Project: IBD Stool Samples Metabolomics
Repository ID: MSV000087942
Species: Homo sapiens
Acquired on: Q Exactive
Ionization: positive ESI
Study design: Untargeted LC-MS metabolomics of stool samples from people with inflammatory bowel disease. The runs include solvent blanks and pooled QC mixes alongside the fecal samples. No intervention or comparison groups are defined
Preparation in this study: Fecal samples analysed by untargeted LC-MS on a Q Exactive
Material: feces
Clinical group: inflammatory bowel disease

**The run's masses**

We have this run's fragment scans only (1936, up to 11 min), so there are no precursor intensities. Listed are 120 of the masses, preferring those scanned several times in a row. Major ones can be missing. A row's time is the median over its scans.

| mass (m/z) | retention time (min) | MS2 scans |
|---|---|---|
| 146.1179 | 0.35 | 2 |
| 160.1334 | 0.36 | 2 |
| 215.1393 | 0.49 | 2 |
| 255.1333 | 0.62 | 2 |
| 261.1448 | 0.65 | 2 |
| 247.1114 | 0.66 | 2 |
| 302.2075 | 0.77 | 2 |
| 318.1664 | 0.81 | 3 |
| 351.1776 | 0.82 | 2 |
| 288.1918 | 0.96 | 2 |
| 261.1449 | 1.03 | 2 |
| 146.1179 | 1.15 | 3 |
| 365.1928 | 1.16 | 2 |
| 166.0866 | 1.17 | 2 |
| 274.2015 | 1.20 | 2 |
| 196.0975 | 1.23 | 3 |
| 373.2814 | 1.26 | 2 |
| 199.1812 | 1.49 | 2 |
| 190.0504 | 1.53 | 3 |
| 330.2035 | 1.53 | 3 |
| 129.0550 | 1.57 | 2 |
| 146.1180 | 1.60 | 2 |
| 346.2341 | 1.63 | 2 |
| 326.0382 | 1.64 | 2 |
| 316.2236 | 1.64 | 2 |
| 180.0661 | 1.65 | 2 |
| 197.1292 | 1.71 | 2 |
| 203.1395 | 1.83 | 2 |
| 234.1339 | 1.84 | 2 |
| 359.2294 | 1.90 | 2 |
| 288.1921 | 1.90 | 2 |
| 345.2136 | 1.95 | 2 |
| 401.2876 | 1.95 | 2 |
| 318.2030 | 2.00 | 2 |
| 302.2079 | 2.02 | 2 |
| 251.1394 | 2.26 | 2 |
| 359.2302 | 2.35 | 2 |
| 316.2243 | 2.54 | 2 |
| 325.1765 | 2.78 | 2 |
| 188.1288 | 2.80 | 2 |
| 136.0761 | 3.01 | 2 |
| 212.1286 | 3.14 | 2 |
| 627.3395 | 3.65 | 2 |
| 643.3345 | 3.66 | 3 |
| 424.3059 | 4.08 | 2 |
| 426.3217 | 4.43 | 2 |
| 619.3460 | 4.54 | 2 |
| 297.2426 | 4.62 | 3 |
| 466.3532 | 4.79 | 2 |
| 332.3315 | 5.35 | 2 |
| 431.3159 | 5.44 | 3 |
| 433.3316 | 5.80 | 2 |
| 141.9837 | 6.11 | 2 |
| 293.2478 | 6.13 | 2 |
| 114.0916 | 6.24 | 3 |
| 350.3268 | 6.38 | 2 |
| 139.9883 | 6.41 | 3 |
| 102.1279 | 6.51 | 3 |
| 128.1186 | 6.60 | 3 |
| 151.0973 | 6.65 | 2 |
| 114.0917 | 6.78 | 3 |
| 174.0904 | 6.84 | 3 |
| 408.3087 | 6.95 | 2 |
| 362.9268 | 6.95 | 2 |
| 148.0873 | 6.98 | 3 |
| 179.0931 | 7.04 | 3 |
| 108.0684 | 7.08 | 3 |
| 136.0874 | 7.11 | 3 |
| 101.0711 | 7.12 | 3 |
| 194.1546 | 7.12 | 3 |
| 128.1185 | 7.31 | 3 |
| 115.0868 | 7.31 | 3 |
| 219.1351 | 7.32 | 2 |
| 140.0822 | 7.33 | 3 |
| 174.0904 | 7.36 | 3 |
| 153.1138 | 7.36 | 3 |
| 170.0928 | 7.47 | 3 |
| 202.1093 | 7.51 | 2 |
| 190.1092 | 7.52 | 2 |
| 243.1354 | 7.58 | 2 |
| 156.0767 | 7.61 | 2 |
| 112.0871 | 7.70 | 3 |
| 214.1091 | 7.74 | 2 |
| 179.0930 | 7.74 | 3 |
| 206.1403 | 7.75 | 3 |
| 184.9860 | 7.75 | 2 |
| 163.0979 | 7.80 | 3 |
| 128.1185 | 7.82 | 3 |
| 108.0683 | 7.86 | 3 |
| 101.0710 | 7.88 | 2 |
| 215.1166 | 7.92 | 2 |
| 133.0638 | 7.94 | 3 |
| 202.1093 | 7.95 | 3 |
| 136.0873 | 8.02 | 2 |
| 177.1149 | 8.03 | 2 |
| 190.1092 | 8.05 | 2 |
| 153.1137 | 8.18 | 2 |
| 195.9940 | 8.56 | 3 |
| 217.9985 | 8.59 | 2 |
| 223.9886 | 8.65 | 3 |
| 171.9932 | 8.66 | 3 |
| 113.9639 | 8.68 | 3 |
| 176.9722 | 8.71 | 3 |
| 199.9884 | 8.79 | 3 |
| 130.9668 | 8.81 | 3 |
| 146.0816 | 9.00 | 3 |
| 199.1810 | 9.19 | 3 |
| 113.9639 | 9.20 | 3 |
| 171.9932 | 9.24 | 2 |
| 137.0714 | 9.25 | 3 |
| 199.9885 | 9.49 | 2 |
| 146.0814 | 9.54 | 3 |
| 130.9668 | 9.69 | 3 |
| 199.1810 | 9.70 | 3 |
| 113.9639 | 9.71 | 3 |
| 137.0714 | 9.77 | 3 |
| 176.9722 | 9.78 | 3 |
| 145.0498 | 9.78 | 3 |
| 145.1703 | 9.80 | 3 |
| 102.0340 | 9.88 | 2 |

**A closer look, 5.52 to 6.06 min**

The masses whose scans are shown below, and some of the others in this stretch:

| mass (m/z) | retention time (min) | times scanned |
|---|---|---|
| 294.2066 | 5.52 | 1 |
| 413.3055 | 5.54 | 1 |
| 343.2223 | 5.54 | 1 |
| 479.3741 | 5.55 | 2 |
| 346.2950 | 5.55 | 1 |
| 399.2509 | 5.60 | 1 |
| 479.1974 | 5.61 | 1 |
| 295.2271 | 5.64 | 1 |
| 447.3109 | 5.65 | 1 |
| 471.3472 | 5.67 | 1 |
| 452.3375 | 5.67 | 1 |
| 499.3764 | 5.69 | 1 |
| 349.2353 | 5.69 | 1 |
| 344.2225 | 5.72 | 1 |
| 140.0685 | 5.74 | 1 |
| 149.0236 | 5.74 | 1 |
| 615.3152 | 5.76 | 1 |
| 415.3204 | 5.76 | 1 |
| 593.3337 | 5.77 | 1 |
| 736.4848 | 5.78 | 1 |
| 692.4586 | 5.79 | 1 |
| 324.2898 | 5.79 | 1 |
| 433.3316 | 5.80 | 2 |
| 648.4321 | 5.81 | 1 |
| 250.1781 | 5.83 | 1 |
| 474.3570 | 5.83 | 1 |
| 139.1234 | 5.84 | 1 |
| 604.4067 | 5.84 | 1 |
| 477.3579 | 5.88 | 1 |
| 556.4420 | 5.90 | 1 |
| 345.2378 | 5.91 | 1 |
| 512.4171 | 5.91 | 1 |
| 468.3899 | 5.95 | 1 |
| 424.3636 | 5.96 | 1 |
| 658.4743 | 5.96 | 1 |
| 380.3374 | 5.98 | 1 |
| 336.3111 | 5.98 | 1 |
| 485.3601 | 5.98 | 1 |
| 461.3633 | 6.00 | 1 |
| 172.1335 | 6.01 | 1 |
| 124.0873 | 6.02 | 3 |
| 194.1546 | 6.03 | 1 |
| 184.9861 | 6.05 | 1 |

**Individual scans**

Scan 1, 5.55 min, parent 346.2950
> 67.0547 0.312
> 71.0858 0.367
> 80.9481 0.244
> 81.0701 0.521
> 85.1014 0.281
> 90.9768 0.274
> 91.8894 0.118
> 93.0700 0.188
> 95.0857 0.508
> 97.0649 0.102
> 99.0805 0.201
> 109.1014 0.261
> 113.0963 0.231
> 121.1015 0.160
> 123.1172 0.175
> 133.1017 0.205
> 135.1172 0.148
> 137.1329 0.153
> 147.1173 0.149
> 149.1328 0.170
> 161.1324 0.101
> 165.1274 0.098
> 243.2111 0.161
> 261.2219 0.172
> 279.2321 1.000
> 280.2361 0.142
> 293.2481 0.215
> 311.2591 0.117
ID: A weak lead: FA 19:1;O2, C19H36O4, [M+NH4]+.
Peak assignments: 311.2591 C19H35O3+; 293.2481 C19H33O2+; 279.2321 C18H31O2+; 261.2219 C18H29O+; 243.2111 C18H27+; 165.1274 C11H17O+; 161.1324 C12H17+; 149.1328 C11H17+; 147.1173 C11H15+; 137.1329 C10H17+; 135.1172 C10H15+; 133.1017 C10H13+; 123.1172 C9H15+; 121.1015 C9H13+; 113.0963 C7H13O+; 109.1014 C8H13+; 99.0805 C6H11O+; 97.0649 C6H9O+; 95.0857 C7H11+; 93.0700 C7H9+; 85.1014 C6H13+; 81.0701 C6H9+; 71.0858 C5H11+; 67.0547 C5H7+

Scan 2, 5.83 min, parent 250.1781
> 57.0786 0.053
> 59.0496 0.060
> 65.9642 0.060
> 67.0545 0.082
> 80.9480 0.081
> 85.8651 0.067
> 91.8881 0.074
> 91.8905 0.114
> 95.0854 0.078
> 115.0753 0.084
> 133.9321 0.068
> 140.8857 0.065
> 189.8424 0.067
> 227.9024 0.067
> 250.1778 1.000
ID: The ion is C13H25NNaO2+. Another ion of the same compound would help confirm this.

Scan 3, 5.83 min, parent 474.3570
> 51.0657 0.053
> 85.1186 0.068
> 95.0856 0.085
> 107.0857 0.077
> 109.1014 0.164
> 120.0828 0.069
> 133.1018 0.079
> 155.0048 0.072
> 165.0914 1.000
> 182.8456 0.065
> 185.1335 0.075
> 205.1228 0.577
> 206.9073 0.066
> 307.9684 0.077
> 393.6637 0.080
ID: Likely formula C29H44O4 ([M+NH4]+, ion C29H48NO4+).
Possible structures for C29H44O4 [M+NH4]+ (probability): CC(=CCCC(C)=CCCC1(C)CCc2c(C)c(O)c(C)c(C)c2O1)CCC=C(CO)CO: 0.32; COc1cc(C)c(OC)c(CC=C(C)CC(O)C=C(C)CCC=C(C)C(O)CC=C(C)C)c1 (in silico): 0.07; none of these: 0.61
Peak assignments: 205.1228 C13H17O2+; 185.1335 C14H17+; 165.0914 C10H13O2+; 133.1018 C10H13+; 109.1014 C8H13+; 107.0857 C8H11+; 95.0856 C7H11+

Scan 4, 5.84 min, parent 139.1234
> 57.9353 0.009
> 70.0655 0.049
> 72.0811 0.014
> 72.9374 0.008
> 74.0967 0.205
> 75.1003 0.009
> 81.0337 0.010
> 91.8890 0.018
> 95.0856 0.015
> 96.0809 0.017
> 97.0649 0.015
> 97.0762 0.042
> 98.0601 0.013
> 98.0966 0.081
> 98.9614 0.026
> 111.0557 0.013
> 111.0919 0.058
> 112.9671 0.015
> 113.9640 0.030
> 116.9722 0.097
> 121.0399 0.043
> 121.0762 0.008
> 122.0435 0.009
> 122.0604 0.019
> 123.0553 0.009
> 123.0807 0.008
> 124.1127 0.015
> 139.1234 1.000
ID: Best ion formula, uncertain: C8H15N2+. A better scan would help confirm this.
Peak assignments: 139.1234 precursor; 111.0919 C6H11N2+; 98.0966 C6H12N+; 97.0762 C5H9N2+; 96.0809 C6H10N+; 95.0856 C7H11+; 74.0967 C4H12N+; 72.0811 C4H10N+; 70.0655 C4H8N+

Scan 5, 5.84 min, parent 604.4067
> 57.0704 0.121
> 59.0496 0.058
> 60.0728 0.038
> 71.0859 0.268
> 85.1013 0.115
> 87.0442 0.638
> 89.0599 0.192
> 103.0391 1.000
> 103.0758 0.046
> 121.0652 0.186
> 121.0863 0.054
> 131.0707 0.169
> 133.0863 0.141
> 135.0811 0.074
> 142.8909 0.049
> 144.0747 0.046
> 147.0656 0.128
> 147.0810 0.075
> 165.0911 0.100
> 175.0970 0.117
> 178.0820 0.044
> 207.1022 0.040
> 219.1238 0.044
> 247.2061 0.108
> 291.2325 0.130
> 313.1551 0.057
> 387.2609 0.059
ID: [M+NH4]+ of C31H54O10; a weak lead is CCCCCCCCCc1ccc(OCCOCCOCCOCCOCCOCCOCCOCC(=O)O)cc1 or something close to it.
Possible structures for C31H54O10 [M+NH4]+ (probability): CCCCCCCCCc1ccc(OCCOCCOCCOCCOCCOCCOCCOCC(=O)O)cc1: 0.39; CCC(C)CCC(CC)c1ccc(OCCOCCOCCOCCOCCOCCOCCOCC(=O)O)cc1: 0.05; CCCCCCC(C)(C)c1ccc(OCCOCCOCCOCCOCCOCCOCCOCC(=O)O)cc1 (in silico): 0.03; none of these: 0.53
Peak assignments: 291.2325 C19H31O2+; 247.2061 C17H27O+; 219.1238 C10H19O5+; 175.0970 C8H15O4+; 165.0911 C10H13O2+; 147.0810 C10H11O+; 147.0656 C6H11O4+; 135.0811 C9H11O+; 133.0863 C6H13O3+; 131.0707 C6H11O3+; 121.0863 C5H13O3+; 121.0652 C8H9O+; 103.0758 C5H11O2+; 103.0391 C4H7O3+; 89.0599 C4H9O2+; 87.0442 C4H7O2+; 85.1013 C6H13+; 71.0859 C5H11+; 59.0496 C3H7O+; 57.0704 C4H9+

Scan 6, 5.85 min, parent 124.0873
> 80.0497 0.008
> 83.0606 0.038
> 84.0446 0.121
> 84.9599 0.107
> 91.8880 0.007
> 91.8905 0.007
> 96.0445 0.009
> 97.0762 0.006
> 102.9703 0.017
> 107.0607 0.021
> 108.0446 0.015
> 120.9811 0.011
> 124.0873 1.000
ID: Best ion formula, uncertain: C6H10N3+. The call may need more than this one scan.

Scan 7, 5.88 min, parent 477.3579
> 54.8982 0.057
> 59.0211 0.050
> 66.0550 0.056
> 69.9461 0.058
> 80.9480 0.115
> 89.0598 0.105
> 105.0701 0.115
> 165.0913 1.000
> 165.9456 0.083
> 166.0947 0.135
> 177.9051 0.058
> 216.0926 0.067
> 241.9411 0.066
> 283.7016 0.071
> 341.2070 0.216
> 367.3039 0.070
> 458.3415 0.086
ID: Best ion formula, uncertain: C29H49O5+.
Peak assignments: 165.0913 C10H13O2+; 105.0701 C8H9+

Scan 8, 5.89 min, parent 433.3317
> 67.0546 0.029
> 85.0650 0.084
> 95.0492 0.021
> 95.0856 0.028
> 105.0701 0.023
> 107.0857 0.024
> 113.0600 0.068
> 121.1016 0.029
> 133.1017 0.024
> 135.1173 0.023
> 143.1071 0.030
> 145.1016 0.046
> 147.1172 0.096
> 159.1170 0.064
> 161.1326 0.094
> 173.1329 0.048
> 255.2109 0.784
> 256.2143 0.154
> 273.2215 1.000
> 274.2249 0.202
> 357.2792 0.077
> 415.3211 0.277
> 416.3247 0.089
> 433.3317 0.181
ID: [M+H]+ of C27H44O4; a weak lead is Barbourgenin, CC1C2C(CC3C4CCC5CC(O)CCC5(C)C4CCC32C)OC12CCC(CO)CO2 or something close to it.
Peak assignments: 433.3317 precursor; 415.3211 C27H43O3+; 357.2792 C24H37O2+; 273.2215 C19H29O+; 255.2109 C19H27+; 173.1329 C13H17+; 161.1326 C12H17+; 159.1170 C12H15+; 147.1172 C11H15+; 145.1016 C11H13+; 113.0600 C6H9O2+; 85.0650 C5H9O+

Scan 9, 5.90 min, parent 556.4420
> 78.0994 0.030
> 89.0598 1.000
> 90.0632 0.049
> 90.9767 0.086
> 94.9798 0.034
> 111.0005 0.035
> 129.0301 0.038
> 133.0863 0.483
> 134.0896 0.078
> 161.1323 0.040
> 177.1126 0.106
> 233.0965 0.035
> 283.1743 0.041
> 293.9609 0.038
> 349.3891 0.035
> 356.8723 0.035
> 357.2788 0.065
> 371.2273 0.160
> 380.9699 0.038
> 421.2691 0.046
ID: [M+NH4]+ of C28H58O9; probably Octaethylene glycol monododecyl ether, CCCCCCCCCCCCOCCOCCOCCOCCOCCOCCOCCOCCO or a near isomer.
Peak assignments: 371.2273 C16H35O9+; 177.1126 C8H17O4+; 133.0863 C6H13O3+; 89.0598 C4H9O2+

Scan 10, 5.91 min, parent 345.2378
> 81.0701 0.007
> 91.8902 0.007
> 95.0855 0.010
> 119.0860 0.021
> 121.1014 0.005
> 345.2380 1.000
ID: By mass alone: 121.1014 C9H13+, 119.0860 C9H11+, 95.0855 C7H11+, 81.0701 C6H9+. No confident formula. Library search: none.

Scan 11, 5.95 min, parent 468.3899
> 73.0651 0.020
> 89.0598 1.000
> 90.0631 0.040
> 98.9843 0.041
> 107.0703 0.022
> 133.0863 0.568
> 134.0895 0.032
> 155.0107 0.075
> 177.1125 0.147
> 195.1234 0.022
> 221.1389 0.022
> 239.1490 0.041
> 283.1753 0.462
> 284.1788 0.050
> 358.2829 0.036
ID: Likely formula C24H50O7 ([M+NH4]+, ion C24H54NO7+). Likely class: Organooxygen compounds.
Possible structures for C24H50O7 [M+NH4]+ (probability): Hexaethylene glycol monododecyl ether, CCCCCCCCCCCCOCCOCCOCCOCCOCCOCCO: 0.15; CCCCCCCCCCC(C)OCCOCCOCCOCCOCCOCCO (in silico): 0.05; CCCCCCCC(CCCC)OCCOCCOCCOCCOCCOCCO: 0.04; none of these: 0.76
Peak assignments: 283.1753 C12H27O7+; 239.1490 C10H23O6+

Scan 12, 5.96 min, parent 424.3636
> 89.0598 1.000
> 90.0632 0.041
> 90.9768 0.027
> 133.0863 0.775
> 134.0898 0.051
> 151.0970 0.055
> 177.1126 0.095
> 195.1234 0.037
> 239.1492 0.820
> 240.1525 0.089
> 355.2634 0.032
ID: [M+NH4]+ of C22H46O6; probably Laureth-5, CCCCCCCCCCCCOCCOCCOCCOCCOCCO or a near isomer. Likely class: Organooxygen compounds.
Possible structures for C22H46O6 [M+NH4]+ (probability): Laureth-5, CCCCCCCCCCCCOCCOCCOCCOCCOCCO: 0.49; CCCCCCCCCCC(C)OCCOCCOCCOCCOCCO: 0.17; CCCCCCCCCC(CC)OCCOCCOCCOCCOCCO: 0.09; CCCCCCCC(CCCC)OCCOCCOCCOCCOCCO: 0.04; none of these: 0.21
Peak assignments: 239.1492 C10H23O6+; 151.0970 C6H15O4+

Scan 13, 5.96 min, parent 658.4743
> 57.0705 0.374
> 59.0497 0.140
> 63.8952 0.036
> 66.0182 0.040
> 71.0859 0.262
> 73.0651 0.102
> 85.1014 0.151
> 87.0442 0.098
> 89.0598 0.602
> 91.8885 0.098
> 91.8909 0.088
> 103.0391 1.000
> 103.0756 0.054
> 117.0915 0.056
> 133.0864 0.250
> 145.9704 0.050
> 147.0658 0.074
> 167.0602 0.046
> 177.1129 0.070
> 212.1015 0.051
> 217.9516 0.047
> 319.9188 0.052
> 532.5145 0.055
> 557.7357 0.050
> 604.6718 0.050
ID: [M+NH4]+ of C32H64O12; a weak lead is CCCCCCCCCCCCOCCOCCOCCOCCOCCOCCOCCOCCOCCOCC(=O)O or something close to it. Likely class: Carboxylic acids and derivatives.
Peak assignments: 177.1129 C8H17O4+; 147.0658 C6H11O4+; 133.0864 C6H13O3+; 117.0915 C6H13O2+; 103.0756 C5H11O2+; 103.0391 C4H7O3+; 89.0598 C4H9O2+; 87.0442 C4H7O2+; 85.1014 C6H13+; 73.0651 C4H9O+; 71.0859 C5H11+; 59.0497 C3H7O+; 57.0705 C4H9+

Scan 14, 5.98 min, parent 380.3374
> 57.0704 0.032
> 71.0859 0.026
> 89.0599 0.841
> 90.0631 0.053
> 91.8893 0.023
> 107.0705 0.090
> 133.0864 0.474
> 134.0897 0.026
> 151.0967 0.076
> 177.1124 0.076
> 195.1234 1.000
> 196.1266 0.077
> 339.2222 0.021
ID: [M+NH4]+ of C20H42O5; a weak lead is 3,6,9,12-Tetraoxatetracosan-1-ol, CCCCCCCCCCCCOCCOCCOCCOCCO or something close to it.
Peak assignments: 195.1234 C8H19O5+; 151.0967 C6H15O4+; 107.0705 C4H11O3+

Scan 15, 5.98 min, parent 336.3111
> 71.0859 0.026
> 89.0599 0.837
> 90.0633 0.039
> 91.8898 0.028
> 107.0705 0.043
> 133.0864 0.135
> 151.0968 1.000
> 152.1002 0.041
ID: [M+NH4]+ of C18H38O4; probably Triethylene Glycol Monododecyl Ether, CCCCCCCCCCCCOCCOCCOCCO or a near isomer.
Peak assignments: 151.0968 C6H15O4+; 107.0705 C4H11O3+

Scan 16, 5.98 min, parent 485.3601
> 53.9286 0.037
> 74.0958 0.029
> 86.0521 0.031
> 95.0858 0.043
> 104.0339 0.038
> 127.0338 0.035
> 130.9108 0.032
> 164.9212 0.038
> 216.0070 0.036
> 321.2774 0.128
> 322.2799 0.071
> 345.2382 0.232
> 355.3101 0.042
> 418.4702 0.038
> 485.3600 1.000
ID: Best ion formula, uncertain: C29H50NaO4+. Another ion of the same compound would help confirm this.

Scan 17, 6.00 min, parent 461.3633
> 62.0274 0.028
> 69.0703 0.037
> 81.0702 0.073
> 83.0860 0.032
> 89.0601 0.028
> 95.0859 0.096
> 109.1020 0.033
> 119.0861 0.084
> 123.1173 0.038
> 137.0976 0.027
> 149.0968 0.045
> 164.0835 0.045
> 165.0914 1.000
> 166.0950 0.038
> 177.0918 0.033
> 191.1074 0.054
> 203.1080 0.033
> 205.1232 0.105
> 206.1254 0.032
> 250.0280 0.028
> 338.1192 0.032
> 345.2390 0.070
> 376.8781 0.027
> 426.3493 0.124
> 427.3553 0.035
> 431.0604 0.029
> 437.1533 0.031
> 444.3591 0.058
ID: Likely formula C29H48O4 ([M+H]+, ion C29H49O4+). Likely class: Prenol lipids.
Peak assignments: 426.3493 C29H46O2+•; 205.1232 C13H17O2+; 191.1074 C12H15O2+; 165.0914 C10H13O2+; 149.0968 C10H13O+; 119.0861 C9H11+; 95.0859 C7H11+; 81.0702 C6H9+

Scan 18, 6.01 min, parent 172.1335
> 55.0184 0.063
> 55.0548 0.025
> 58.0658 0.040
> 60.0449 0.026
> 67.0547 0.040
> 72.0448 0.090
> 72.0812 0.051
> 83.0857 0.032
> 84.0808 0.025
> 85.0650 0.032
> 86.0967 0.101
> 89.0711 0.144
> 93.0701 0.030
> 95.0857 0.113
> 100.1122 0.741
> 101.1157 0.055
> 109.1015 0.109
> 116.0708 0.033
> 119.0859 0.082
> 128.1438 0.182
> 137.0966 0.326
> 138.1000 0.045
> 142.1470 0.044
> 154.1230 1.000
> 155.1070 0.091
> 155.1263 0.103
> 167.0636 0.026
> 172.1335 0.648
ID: [M+H]+ of C9H17NO2; probably gabapentin, NCC1(CC(=O)O)CCCCC1 or a near isomer.
Possible structures for C9H17NO2 [M+H]+ (probability): gabapentin, NCC1(CC(=O)O)CCCCC1: 0.45; none of these: 0.55
Peak assignments: 172.1335 precursor; 155.1070 C9H15O2+; 154.1230 C9H16NO+; 137.0966 C9H13O+; 128.1438 C8H18N+; 119.0859 C9H11+; 109.1015 C8H13+; 100.1122 C6H14N+; 95.0857 C7H11+; 86.0967 C5H12N+; 72.0812 C4H10N+; 72.0448 C3H6NO+; 58.0658 C3H8N+; 55.0184 C3H3O+

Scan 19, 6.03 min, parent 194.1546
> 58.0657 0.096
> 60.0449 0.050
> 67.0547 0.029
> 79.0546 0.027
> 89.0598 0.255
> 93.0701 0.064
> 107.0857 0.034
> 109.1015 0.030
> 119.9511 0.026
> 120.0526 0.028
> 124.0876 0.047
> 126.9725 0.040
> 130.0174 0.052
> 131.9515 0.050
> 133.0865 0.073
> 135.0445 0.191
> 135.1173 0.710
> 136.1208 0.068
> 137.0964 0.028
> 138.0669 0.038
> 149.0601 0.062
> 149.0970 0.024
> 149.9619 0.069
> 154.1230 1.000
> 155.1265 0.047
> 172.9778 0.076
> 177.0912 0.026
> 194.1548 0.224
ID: Best ion formula, uncertain: C12H20NO+. The call may need more than this one scan.
Peak assignments: 194.1548 precursor; 154.1230 C9H16NO+; 135.1173 C10H15+; 93.0701 C7H9+; 60.0449 C2H6NO+; 58.0657 C3H8N+

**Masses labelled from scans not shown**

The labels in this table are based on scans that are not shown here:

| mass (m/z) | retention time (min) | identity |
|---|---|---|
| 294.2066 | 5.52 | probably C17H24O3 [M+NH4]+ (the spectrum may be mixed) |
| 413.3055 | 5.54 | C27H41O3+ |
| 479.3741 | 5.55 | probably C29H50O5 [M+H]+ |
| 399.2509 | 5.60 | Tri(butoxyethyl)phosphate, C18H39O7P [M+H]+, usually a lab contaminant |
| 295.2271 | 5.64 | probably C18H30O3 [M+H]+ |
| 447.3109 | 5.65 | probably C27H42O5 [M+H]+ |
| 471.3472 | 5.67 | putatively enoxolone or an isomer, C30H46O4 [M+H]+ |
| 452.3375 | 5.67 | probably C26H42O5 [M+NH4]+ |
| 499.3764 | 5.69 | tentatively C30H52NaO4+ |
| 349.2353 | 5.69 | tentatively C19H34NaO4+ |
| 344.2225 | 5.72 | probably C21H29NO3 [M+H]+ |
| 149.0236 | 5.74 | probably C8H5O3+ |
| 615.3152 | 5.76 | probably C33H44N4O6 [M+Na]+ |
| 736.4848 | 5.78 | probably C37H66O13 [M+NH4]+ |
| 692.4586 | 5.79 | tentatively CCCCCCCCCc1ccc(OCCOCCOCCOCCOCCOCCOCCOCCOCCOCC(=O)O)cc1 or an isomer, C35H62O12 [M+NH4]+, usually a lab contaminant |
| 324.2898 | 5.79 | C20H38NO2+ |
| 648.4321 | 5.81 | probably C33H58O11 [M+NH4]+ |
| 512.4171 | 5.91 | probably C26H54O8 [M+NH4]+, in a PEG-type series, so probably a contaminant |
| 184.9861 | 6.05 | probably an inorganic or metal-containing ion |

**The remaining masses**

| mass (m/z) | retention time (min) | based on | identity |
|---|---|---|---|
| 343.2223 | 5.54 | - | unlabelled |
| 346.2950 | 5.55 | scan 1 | tentatively FA 19:1;O2, C19H36O4 [M+NH4]+ |
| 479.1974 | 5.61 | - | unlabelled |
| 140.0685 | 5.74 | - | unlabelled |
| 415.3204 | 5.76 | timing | probably [M+H-H2O]+ of the molecule that gives 433.3316 (tentatively Barbourgenin or an isomer) |
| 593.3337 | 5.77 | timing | probably [M+H]+ of the molecule that gives 615.3152 (C33H44N4O6) |
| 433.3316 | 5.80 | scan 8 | tentatively Barbourgenin or an isomer, C27H44O4 [M+H]+ |
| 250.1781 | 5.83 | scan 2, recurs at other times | probably C13H25NNaO2+ (perhaps background, or a peak's tail) |
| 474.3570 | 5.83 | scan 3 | probably C29H44O4 [M+NH4]+ |
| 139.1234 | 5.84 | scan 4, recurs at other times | tentatively C8H15N2+ (perhaps background, or a peak's tail) |
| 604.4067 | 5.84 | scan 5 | tentatively CCCCCCCCCc1ccc(OCCOCCOCCOCCOCCOCCOCCOCC(=O)O)cc1 or an isomer, C31H54O10 [M+NH4]+, usually a lab contaminant |
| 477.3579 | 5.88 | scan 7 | tentatively C29H49O5+ |
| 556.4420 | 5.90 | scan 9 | likely Octaethylene glycol monododecyl ether or an isomer, C28H58O9 [M+NH4]+, usually a lab contaminant |
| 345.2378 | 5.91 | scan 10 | unlabelled |
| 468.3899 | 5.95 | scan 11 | probably C24H50O7 [M+NH4]+, in a PEG-type series, so probably a contaminant |
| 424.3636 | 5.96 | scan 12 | likely Laureth-5 or an isomer, C22H46O6 [M+NH4]+, usually a lab contaminant |
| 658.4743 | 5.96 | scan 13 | tentatively CCCCCCCCCCCCOCCOCCOCCOCCOCCOCCOCCOCCOCCOCC(=O)O or an isomer, C32H64O12 [M+NH4]+, usually a lab contaminant |
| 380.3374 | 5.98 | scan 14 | tentatively 3,6,9,12-Tetraoxatetracosan-1-ol or an isomer, C20H42O5 [M+NH4]+, usually a lab contaminant |
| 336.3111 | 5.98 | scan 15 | likely Triethylene Glycol Monododecyl Ether or an isomer, C18H38O4 [M+NH4]+, usually a lab contaminant |
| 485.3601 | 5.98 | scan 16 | tentatively C29H50NaO4+ |
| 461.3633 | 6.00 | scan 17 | probably C29H48O4 [M+H]+ |
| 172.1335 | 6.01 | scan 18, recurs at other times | likely gabapentin or an isomer, C9H17NO2 [M+H]+ (perhaps background, or a peak's tail) |
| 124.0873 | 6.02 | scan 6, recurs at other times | tentatively C6H10N3+ (perhaps background, or a peak's tail) |
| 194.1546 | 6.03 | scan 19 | tentatively C12H20NO+ |

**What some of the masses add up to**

- At 5.76 min, 2 masses probably come from one molecule, C33H44N4O6: 615.3152 [M+Na]+ and 593.3337 [M+H]+.
- At 5.80 min, 2 masses probably come from one molecule, tentatively Barbourgenin or an isomer (C27H44O4): 433.3316 [M+H]+ and 415.3204 [M+H-H2O]+.